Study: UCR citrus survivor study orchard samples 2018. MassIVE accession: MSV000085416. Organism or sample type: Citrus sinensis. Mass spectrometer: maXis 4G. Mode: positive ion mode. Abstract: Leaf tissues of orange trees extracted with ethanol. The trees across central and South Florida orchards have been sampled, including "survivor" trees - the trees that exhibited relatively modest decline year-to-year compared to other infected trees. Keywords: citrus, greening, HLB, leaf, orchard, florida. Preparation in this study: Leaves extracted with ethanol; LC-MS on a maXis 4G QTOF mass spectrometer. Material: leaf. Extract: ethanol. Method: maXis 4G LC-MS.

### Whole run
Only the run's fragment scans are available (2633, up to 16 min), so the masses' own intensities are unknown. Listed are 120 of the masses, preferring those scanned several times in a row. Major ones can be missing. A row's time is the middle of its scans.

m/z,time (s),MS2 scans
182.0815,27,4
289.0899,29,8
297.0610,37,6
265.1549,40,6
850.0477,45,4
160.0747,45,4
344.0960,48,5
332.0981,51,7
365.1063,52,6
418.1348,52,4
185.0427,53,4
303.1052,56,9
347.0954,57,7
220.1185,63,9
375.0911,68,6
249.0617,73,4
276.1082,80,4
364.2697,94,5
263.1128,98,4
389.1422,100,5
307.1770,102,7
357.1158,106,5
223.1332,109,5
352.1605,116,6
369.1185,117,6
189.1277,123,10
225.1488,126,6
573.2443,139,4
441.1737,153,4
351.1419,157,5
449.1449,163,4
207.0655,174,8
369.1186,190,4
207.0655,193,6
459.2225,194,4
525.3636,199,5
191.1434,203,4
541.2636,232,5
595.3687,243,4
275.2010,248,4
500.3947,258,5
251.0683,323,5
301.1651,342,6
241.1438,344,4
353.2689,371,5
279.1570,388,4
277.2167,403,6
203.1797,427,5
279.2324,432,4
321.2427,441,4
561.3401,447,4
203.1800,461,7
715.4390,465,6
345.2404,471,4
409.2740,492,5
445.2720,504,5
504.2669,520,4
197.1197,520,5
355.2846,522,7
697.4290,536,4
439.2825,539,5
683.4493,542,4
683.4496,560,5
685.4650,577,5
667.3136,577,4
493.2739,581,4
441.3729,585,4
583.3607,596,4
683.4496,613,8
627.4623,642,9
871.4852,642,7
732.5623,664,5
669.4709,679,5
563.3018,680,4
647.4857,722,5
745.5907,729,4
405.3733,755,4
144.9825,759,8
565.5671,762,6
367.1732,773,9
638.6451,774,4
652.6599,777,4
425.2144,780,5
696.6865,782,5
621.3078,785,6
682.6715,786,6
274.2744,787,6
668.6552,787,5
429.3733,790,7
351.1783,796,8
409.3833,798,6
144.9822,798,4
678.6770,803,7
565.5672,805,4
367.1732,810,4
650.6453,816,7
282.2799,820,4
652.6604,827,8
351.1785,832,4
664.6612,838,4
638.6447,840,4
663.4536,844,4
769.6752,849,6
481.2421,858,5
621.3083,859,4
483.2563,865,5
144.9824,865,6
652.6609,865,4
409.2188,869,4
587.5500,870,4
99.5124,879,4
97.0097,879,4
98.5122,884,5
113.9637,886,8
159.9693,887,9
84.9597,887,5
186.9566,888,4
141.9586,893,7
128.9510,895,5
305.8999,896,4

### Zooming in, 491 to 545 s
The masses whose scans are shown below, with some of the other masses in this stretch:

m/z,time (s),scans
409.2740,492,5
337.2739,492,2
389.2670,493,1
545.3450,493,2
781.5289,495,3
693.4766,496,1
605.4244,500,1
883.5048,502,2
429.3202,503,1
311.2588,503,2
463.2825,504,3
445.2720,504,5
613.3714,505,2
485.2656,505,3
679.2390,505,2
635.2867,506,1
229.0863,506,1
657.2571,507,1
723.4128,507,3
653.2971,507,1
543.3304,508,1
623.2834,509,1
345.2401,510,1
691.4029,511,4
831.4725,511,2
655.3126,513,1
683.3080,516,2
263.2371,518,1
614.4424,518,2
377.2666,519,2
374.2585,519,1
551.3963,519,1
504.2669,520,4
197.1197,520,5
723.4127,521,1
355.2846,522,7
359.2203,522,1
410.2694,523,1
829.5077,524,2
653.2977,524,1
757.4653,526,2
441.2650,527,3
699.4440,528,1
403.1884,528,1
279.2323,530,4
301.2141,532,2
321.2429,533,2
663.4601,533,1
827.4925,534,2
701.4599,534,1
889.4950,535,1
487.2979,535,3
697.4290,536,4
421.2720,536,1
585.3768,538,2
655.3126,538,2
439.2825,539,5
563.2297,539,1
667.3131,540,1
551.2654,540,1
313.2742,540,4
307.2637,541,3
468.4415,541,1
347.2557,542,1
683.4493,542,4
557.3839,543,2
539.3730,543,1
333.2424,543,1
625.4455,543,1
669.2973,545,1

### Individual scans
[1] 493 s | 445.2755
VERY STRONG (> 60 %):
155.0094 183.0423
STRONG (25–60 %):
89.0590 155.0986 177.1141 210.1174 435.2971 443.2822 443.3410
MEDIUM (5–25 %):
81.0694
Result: By mass alone: 81.0694 C6H9+. No formula scored well. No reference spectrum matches.

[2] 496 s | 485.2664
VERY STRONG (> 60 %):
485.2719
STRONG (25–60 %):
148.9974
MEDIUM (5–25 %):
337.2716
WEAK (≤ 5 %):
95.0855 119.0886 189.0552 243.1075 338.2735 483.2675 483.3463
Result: By mass alone: 95.0855 C7H11+. No formula scored well. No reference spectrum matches.

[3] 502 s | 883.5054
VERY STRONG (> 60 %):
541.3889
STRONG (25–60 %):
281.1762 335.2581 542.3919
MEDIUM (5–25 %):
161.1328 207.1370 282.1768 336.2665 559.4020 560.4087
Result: C46H75O16+; most likely C46H74O16 as [M+H]+. No structure assigned. (p = 0.82).
Peak assignments: m/z 161.1328 C12H17+; m/z 335.2581 C21H35O3+; m/z 541.3889 C34H53O5+; m/z 559.4020 C34H55O6+; m/z 560.4087 C34H56O6+•

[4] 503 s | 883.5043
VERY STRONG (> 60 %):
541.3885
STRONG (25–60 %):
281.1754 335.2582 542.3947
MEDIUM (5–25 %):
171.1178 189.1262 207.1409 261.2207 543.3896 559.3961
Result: C46H75O16+; most likely C46H74O16 as [M+H]+. No structure assigned. (p = 0.82).
Peak assignments: m/z 171.1178 C13H15+; m/z 261.2207 C18H29O+; m/z 281.1754 C16H25O4+; m/z 335.2582 C21H35O3+; m/z 541.3885 C34H53O5+; m/z 543.3896 C30H55O8+

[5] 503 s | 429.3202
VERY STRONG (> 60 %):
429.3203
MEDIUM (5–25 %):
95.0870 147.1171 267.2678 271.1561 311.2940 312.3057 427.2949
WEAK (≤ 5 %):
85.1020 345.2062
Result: Neutral losses: C6H10O5 to 267.2678. By mass alone: 147.1171 C11H15+. No formula scored well. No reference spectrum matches.

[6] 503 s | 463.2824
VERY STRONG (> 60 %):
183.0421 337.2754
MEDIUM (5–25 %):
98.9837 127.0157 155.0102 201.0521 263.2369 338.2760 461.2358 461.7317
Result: Tentatively CCCCCC=CCC=CCCCCCCCC(=O)OCC(O)COP(=O)(O)OCC or a related isomer (C23H43O7P, [M+H]+). (p = 0.52). Class: Glycerophospholipids.
Peak assignments: m/z 98.9837 H4O4P+; m/z 127.0157 C2H8O4P+; m/z 155.0102 C3H8O5P+; m/z 183.0421 C5H12O5P+; m/z 201.0521 C5H14O6P+; m/z 263.2369 C18H31O+; m/z 337.2754 C21H37O3+
Structure candidates for C23H43O7P [M+H]+, most likely first: CCCCCC=CCC=CCCCCCCCC(=O)OCC(O)COP(=O)(O)OCC 0.41; CCCCCC=CCC=CCCCCCCCC(=O)OC(CO)COP(=O)(O)OCC (in silico) 0.05; not listed 0.54

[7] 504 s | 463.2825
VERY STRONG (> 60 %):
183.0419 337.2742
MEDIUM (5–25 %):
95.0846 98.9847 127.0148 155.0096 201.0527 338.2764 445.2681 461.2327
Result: C23H44O7P+; most likely C23H43O7P as [M+H]+. No structure assigned. (p = 0.90). Class: Glycerophospholipids. A better scan would help confirm this.
Peak assignments: m/z 98.9847 H4O4P+; m/z 127.0148 C2H8O4P+; m/z 155.0096 C3H8O5P+; m/z 183.0419 C5H12O5P+; m/z 201.0527 C5H14O6P+; m/z 337.2742 C21H37O3+
Structure candidates for C23H43O7P [M+H]+, most likely first: CCCCCC=CCC=CCCCCCCCC(=O)OCC(O)COP(=O)(O)OCC 0.40; not listed 0.60

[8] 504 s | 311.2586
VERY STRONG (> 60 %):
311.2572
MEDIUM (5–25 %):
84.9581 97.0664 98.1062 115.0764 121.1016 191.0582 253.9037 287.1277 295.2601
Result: Ion formula probably C19H35O3+.

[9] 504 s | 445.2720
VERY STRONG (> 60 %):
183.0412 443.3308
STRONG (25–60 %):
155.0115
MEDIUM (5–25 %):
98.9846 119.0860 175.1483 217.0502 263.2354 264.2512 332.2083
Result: Elutes with scan 6, and together they fit one molecule, C23H43O7P, as [M+H]+ there and [M+H-H2O]+ here. The ion is then C23H42O6P+.
Peak assignments: m/z 98.9846 H4O4P+; m/z 119.0860 C9H11+; m/z 155.0115 C3H8O5P+; m/z 175.1483 C13H19+; m/z 183.0412 C5H12O5P+

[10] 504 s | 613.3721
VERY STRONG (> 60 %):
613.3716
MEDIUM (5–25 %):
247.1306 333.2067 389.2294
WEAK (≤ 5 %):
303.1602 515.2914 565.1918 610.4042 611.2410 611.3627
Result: Ion formula probably C34H54NaO8+.

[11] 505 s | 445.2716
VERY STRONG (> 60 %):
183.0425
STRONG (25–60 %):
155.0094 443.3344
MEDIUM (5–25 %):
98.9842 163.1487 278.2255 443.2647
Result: Elutes with scan 6, and the two masses fit one molecule, C23H43O7P, as [M+H]+ there and [M+H-H2O]+ here. So this ion is probably C23H42O6P+.
Peak assignments: m/z 98.9842 H4O4P+; m/z 163.1487 C12H19+; m/z 183.0425 C5H12O5P+

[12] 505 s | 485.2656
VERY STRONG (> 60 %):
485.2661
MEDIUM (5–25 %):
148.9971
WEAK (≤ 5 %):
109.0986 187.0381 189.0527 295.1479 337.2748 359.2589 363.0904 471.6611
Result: Appears at about the same time as scan 6, and the two masses fit one molecule, C23H43O7P, as [M+H]+ there and [M+Na]+ here. So this ion is probably C23H43NaO7P+.

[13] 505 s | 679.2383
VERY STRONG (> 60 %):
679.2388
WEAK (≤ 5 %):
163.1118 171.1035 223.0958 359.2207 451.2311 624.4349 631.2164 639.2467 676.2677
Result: Ion formula probably C35H36N4NaO9+. This ion alone may not settle the call. (p = 0.79).
Peak assignments: m/z 163.1118 C11H15O+; m/z 171.1035 C12H13N+•; m/z 631.2164 C34H32N4NaO7+ (loss of CH4O2); m/z 639.2467 C35H35N4O8+ (loss of HNaO); m/z 679.2388 C35H36N4NaO9+ precursor

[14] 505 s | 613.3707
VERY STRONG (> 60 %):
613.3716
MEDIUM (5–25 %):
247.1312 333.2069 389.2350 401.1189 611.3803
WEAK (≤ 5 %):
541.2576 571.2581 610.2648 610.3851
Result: The ion is C34H54NaO8+. A better scan would help confirm this.

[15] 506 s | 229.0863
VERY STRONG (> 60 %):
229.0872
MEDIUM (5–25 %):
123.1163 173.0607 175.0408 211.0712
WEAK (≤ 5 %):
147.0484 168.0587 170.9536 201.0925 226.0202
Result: Ion formula probably C14H13O3+.

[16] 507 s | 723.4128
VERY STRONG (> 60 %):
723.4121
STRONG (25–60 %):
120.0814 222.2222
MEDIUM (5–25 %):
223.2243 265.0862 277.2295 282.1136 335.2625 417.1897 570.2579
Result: By mass alone: 120.0814 C8H10N+. Often a marker: 120.0814 (phenylalanine immonium); isomers are possible. No formula scored well. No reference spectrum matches.

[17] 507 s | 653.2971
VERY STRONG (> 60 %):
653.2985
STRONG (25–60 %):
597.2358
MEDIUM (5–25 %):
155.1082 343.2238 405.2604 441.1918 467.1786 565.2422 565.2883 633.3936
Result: Ion formula probably C37H41N4O7+. (p = 0.59).
Peak assignments: m/z 343.2238 C17H31N2O5+; m/z 597.2358 C33H33N4O7+ (loss of C4H8); m/z 653.2985 C37H41N4O7+ precursor

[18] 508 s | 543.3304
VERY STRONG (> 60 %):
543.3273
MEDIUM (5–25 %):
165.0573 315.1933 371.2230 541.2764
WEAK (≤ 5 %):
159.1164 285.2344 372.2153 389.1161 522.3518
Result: By mass alone: 159.1164 C12H15+. No formula scored well. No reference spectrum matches.

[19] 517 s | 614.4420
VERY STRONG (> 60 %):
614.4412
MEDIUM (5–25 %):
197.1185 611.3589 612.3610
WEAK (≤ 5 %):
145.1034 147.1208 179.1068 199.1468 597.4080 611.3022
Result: Ion formula probably C37H60NO6+.

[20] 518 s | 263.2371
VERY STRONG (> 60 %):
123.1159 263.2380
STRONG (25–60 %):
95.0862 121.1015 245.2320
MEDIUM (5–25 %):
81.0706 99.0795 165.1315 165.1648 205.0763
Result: The ion is C18H31O+. May be an in-source fragment.

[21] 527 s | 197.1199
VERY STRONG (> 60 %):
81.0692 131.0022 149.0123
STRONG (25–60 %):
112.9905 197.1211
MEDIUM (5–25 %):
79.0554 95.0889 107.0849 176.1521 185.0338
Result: No formula scored well. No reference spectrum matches.

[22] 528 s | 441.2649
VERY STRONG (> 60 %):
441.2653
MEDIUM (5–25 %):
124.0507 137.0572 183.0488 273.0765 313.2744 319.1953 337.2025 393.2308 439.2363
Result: By mass alone: 124.0507 C5H6N3O+. No formula scored well. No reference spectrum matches.

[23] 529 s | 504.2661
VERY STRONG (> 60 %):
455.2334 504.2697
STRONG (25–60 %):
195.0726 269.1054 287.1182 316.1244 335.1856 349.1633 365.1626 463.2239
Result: No formula scored well. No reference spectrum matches.

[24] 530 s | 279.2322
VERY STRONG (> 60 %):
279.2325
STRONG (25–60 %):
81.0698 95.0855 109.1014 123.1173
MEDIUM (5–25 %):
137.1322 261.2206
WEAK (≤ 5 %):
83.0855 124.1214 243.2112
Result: The ion is C18H31O2+. (p = 1.00). Class: Fatty Acyls.
Peak assignments: m/z 81.0698 C6H9+; m/z 83.0855 C6H11+; m/z 95.0855 C7H11+; m/z 109.1014 C8H13+; m/z 123.1173 C9H15+; m/z 137.1322 C10H17+; m/z 243.2112 C18H27+ (loss of 2 H2O); m/z 261.2206 C18H29O+ (loss of H2O); m/z 279.2325 C18H31O2+ precursor

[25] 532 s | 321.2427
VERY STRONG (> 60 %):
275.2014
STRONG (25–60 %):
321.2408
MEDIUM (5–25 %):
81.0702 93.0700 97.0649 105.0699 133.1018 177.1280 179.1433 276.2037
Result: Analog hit: FA 18:2;O3 | [M+H-2H2O]+ | delta +28.0313 | +C2H4. Ion formula C20H33O3+. Treat the relationship as a lead only.
Peak assignments: m/z 81.0702 C6H9+; m/z 93.0700 C7H9+; m/z 97.0649 C6H9O+; m/z 105.0699 C8H9+; m/z 133.1018 C10H13+; m/z 177.1280 C12H17O+; m/z 179.1433 C12H19O+; m/z 275.2014 C18H27O2+ (loss of C2H6O); m/z 321.2408 C20H33O3+ precursor

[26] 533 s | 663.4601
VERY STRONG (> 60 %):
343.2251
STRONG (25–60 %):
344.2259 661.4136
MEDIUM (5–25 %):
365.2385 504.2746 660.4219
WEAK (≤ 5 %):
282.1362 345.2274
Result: The ion is C40H64NaO6+. (p = 0.99).
Peak assignments: m/z 343.2251 C20H32NaO3+

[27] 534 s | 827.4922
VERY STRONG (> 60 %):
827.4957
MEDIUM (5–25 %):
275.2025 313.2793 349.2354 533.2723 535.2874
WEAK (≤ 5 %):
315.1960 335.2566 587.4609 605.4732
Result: No formula scored well. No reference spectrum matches.

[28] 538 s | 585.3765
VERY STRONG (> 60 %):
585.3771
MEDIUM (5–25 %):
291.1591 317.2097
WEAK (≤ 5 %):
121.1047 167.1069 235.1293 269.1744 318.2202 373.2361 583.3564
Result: Ion formula probably C33H54NaO7+. (p = 0.79).
Peak assignments: m/z 167.1069 C10H15O2+; m/z 269.1744 C15H25O4+; m/z 291.1591 C17H23O4+; m/z 317.2097 C18H30NaO3+; m/z 318.2202 C20H30O3+•; m/z 373.2361 C21H34NaO4+; m/z 585.3771 C33H54NaO7+ precursor

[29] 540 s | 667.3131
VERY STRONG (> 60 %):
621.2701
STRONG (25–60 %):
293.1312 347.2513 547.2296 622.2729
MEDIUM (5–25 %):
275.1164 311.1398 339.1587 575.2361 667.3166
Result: Ion formula probably C38H43N4O7+. (p = 0.78). Class: Tetrapyrroles and derivatives.
Peak assignments: m/z 275.1164 C15H17NO4+•; m/z 311.1398 C18H19N2O3+; m/z 339.1587 C21H23O4+; m/z 547.2296 C30H33N3O7+•; m/z 621.2701 C36H37N4O6+ (loss of C2H6O); m/z 667.3166 C38H43N4O7+ precursor
Structure candidates for C38H42N4O7 [M+H]+, most likely first: CCOC(=O)CC(O)=c1c(C)c2[nH]c1=CC1=NC(=CC3=NC(=CC4=NC(=C2)C(C)=C4CCC(=O)OC)C(CCC(=O)OC)=C3C)C(C)=C1C 0.10; C=Cc1c2[nH]c(c1C)C=C1N=C(C(=C(O)C(=O)OC)C3=NC(=CC4=NC(=C2)C(C)=C4CC)C(C)=C3C(=O)OC)C(CCC(=O)OCC)C1C 0.04; COC(=O)CCC1=C(C)c2cc3[nH]c(cc4nc(cc5[nH]c(cc1n2)c(C)c5CCC(=O)OC)C(CCC(=O)OC)=C4C)c(C)c3C(C)=O 0.04; not listed 0.82

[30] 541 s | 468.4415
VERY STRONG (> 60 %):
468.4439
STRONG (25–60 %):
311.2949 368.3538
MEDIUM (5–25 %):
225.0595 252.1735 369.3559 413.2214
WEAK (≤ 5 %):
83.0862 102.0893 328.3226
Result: The ion is C29H58NO3+. (p = 0.93).
Peak assignments: m/z 83.0862 C6H11+; m/z 311.2949 C20H39O2+; m/z 328.3226 C20H42NO2+; m/z 368.3538 C23H46NO2+; m/z 468.4439 C29H58NO3+ precursor

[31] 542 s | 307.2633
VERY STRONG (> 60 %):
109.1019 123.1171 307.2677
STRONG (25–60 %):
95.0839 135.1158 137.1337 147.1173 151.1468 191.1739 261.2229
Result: By mass alone: 147.1173 C11H15+, 123.1171 C9H15+, 109.1019 C8H13+. No formula scored well. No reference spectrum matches.

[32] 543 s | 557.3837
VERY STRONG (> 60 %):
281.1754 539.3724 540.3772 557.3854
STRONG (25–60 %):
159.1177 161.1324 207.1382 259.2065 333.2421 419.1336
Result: Ion formula probably C34H53O6+. (p = 0.73).
Peak assignments: m/z 159.1177 C12H15+; m/z 161.1324 C12H17+; m/z 207.1382 C13H19O2+; m/z 259.2065 C18H27O+; m/z 281.1754 C16H25O4+; m/z 333.2421 C21H33O3+; m/z 539.3724 C34H51O5+ (loss of H2O); m/z 557.3854 C34H53O6+ precursor

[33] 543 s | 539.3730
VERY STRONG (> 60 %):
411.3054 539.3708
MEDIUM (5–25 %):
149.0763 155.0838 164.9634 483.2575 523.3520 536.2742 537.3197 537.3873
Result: Ion formula probably C34H51O5+. A better scan would help confirm this.

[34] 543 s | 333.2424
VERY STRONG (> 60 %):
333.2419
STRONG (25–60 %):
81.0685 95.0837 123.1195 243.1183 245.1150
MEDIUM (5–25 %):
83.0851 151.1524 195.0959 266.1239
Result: The ion is C21H33O3+. A better scan would help confirm this. Much of the strong signal is not assigned to this ion.

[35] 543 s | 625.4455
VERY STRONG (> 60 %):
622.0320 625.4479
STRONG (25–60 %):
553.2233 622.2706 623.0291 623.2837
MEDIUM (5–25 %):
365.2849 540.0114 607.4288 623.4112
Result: Ion formula probably C39H61O6+. A better scan would help confirm this. Much of the strong signal is not assigned to this ion.

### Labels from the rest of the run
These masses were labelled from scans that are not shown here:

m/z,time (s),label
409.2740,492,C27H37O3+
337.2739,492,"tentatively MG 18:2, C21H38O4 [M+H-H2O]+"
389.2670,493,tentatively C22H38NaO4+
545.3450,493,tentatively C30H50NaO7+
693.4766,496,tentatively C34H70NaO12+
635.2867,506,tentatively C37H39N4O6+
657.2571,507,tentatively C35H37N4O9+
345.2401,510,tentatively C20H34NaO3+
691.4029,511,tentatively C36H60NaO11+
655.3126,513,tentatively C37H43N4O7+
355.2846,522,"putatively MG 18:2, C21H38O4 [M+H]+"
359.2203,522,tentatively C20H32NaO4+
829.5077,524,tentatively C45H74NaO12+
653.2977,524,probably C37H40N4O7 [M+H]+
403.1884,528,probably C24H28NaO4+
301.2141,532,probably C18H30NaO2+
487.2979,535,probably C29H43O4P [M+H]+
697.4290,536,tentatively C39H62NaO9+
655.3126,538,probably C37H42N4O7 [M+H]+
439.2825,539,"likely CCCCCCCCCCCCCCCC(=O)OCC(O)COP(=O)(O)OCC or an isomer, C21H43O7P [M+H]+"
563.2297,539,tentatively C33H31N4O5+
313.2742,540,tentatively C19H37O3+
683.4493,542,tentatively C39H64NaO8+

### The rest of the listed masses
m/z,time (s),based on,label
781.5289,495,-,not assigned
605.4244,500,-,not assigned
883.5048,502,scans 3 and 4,probably C46H74O16 [M+H]+
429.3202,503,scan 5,not assigned
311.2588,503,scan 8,tentatively C19H35O3+
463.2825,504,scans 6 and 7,"tentatively CCCCCC=CCC=CCCCCCCCC(=O)OCC(O)COP(=O)(O)OCC or an isomer, C23H43O7P [M+H]+"
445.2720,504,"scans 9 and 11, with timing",probably [M+H-H2O]+ of the molecule that gives 463.2825 (tentatively CCCCCC=CCC=CCCCCCCCC(=O)OCC(O)COP(=O)(O)OCC or an isomer)
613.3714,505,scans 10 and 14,tentatively C34H54NaO8+
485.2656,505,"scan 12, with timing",probably [M+Na]+ of the molecule that gives 463.2825 (tentatively CCCCCC=CCC=CCCCCCCCC(=O)OCC(O)COP(=O)(O)OCC or an isomer)
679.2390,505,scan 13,tentatively C35H36N4NaO9+
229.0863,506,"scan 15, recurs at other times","tentatively C14H13O3+ (perhaps background, or a peak's tail)"
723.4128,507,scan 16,not assigned
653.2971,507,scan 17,tentatively C37H41N4O7+
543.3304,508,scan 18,not assigned
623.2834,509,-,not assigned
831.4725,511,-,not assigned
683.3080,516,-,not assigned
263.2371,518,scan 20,probably C18H31O+
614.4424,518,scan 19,tentatively C37H60NO6+
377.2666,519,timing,probably [M+Na]+ of the molecule that gives 355.2846 (putatively MG 18:2)
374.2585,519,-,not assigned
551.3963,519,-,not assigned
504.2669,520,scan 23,not assigned
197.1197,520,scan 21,not assigned
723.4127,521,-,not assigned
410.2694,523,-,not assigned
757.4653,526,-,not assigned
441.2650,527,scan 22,not assigned
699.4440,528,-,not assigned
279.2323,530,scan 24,C18H31O2+
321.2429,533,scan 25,C20H33O3+
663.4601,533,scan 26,C40H64NaO6+
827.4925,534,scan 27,not assigned
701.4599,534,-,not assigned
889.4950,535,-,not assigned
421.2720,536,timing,probably [M+H-H2O]+ of the molecule that gives 439.2825 (likely CCCCCCCCCCCCCCCC(=O)OCC(O)COP(=O)(O)OCC or an isomer)
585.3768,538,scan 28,tentatively C33H54NaO7+
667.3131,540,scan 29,tentatively C38H43N4O7+
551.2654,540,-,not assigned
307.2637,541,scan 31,not assigned
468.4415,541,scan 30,C29H58NO3+
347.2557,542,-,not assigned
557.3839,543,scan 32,tentatively C34H53O6+
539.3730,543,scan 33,tentatively C34H51O5+
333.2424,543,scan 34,probably C21H33O3+ (the spectrum may be mixed)
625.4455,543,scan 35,tentatively C39H61O6+ (the spectrum may be mixed)
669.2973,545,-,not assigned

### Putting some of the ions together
- At 504 s, 3 masses probably come from one molecule, tentatively CCCCCC=CCC=CCCCCCCCC(=O)OCC(O)COP(=O)(O)OCC or an isomer (C23H43O7P): 463.2825 [M+H]+, 485.2656 [M+Na]+ and 445.2720 [M+H-H2O]+.
- At 522 s, 2 masses probably come from one molecule, putatively MG 18:2 (C21H38O4): 355.2846 [M+H]+ and 377.2666 [M+Na]+.
- At 539 s, 2 masses probably come from one molecule, likely CCCCCCCCCCCCCCCC(=O)OCC(O)COP(=O)(O)OCC or an isomer (C21H43O7P): 439.2825 [M+H]+ and 421.2720 [M+H-H2O]+.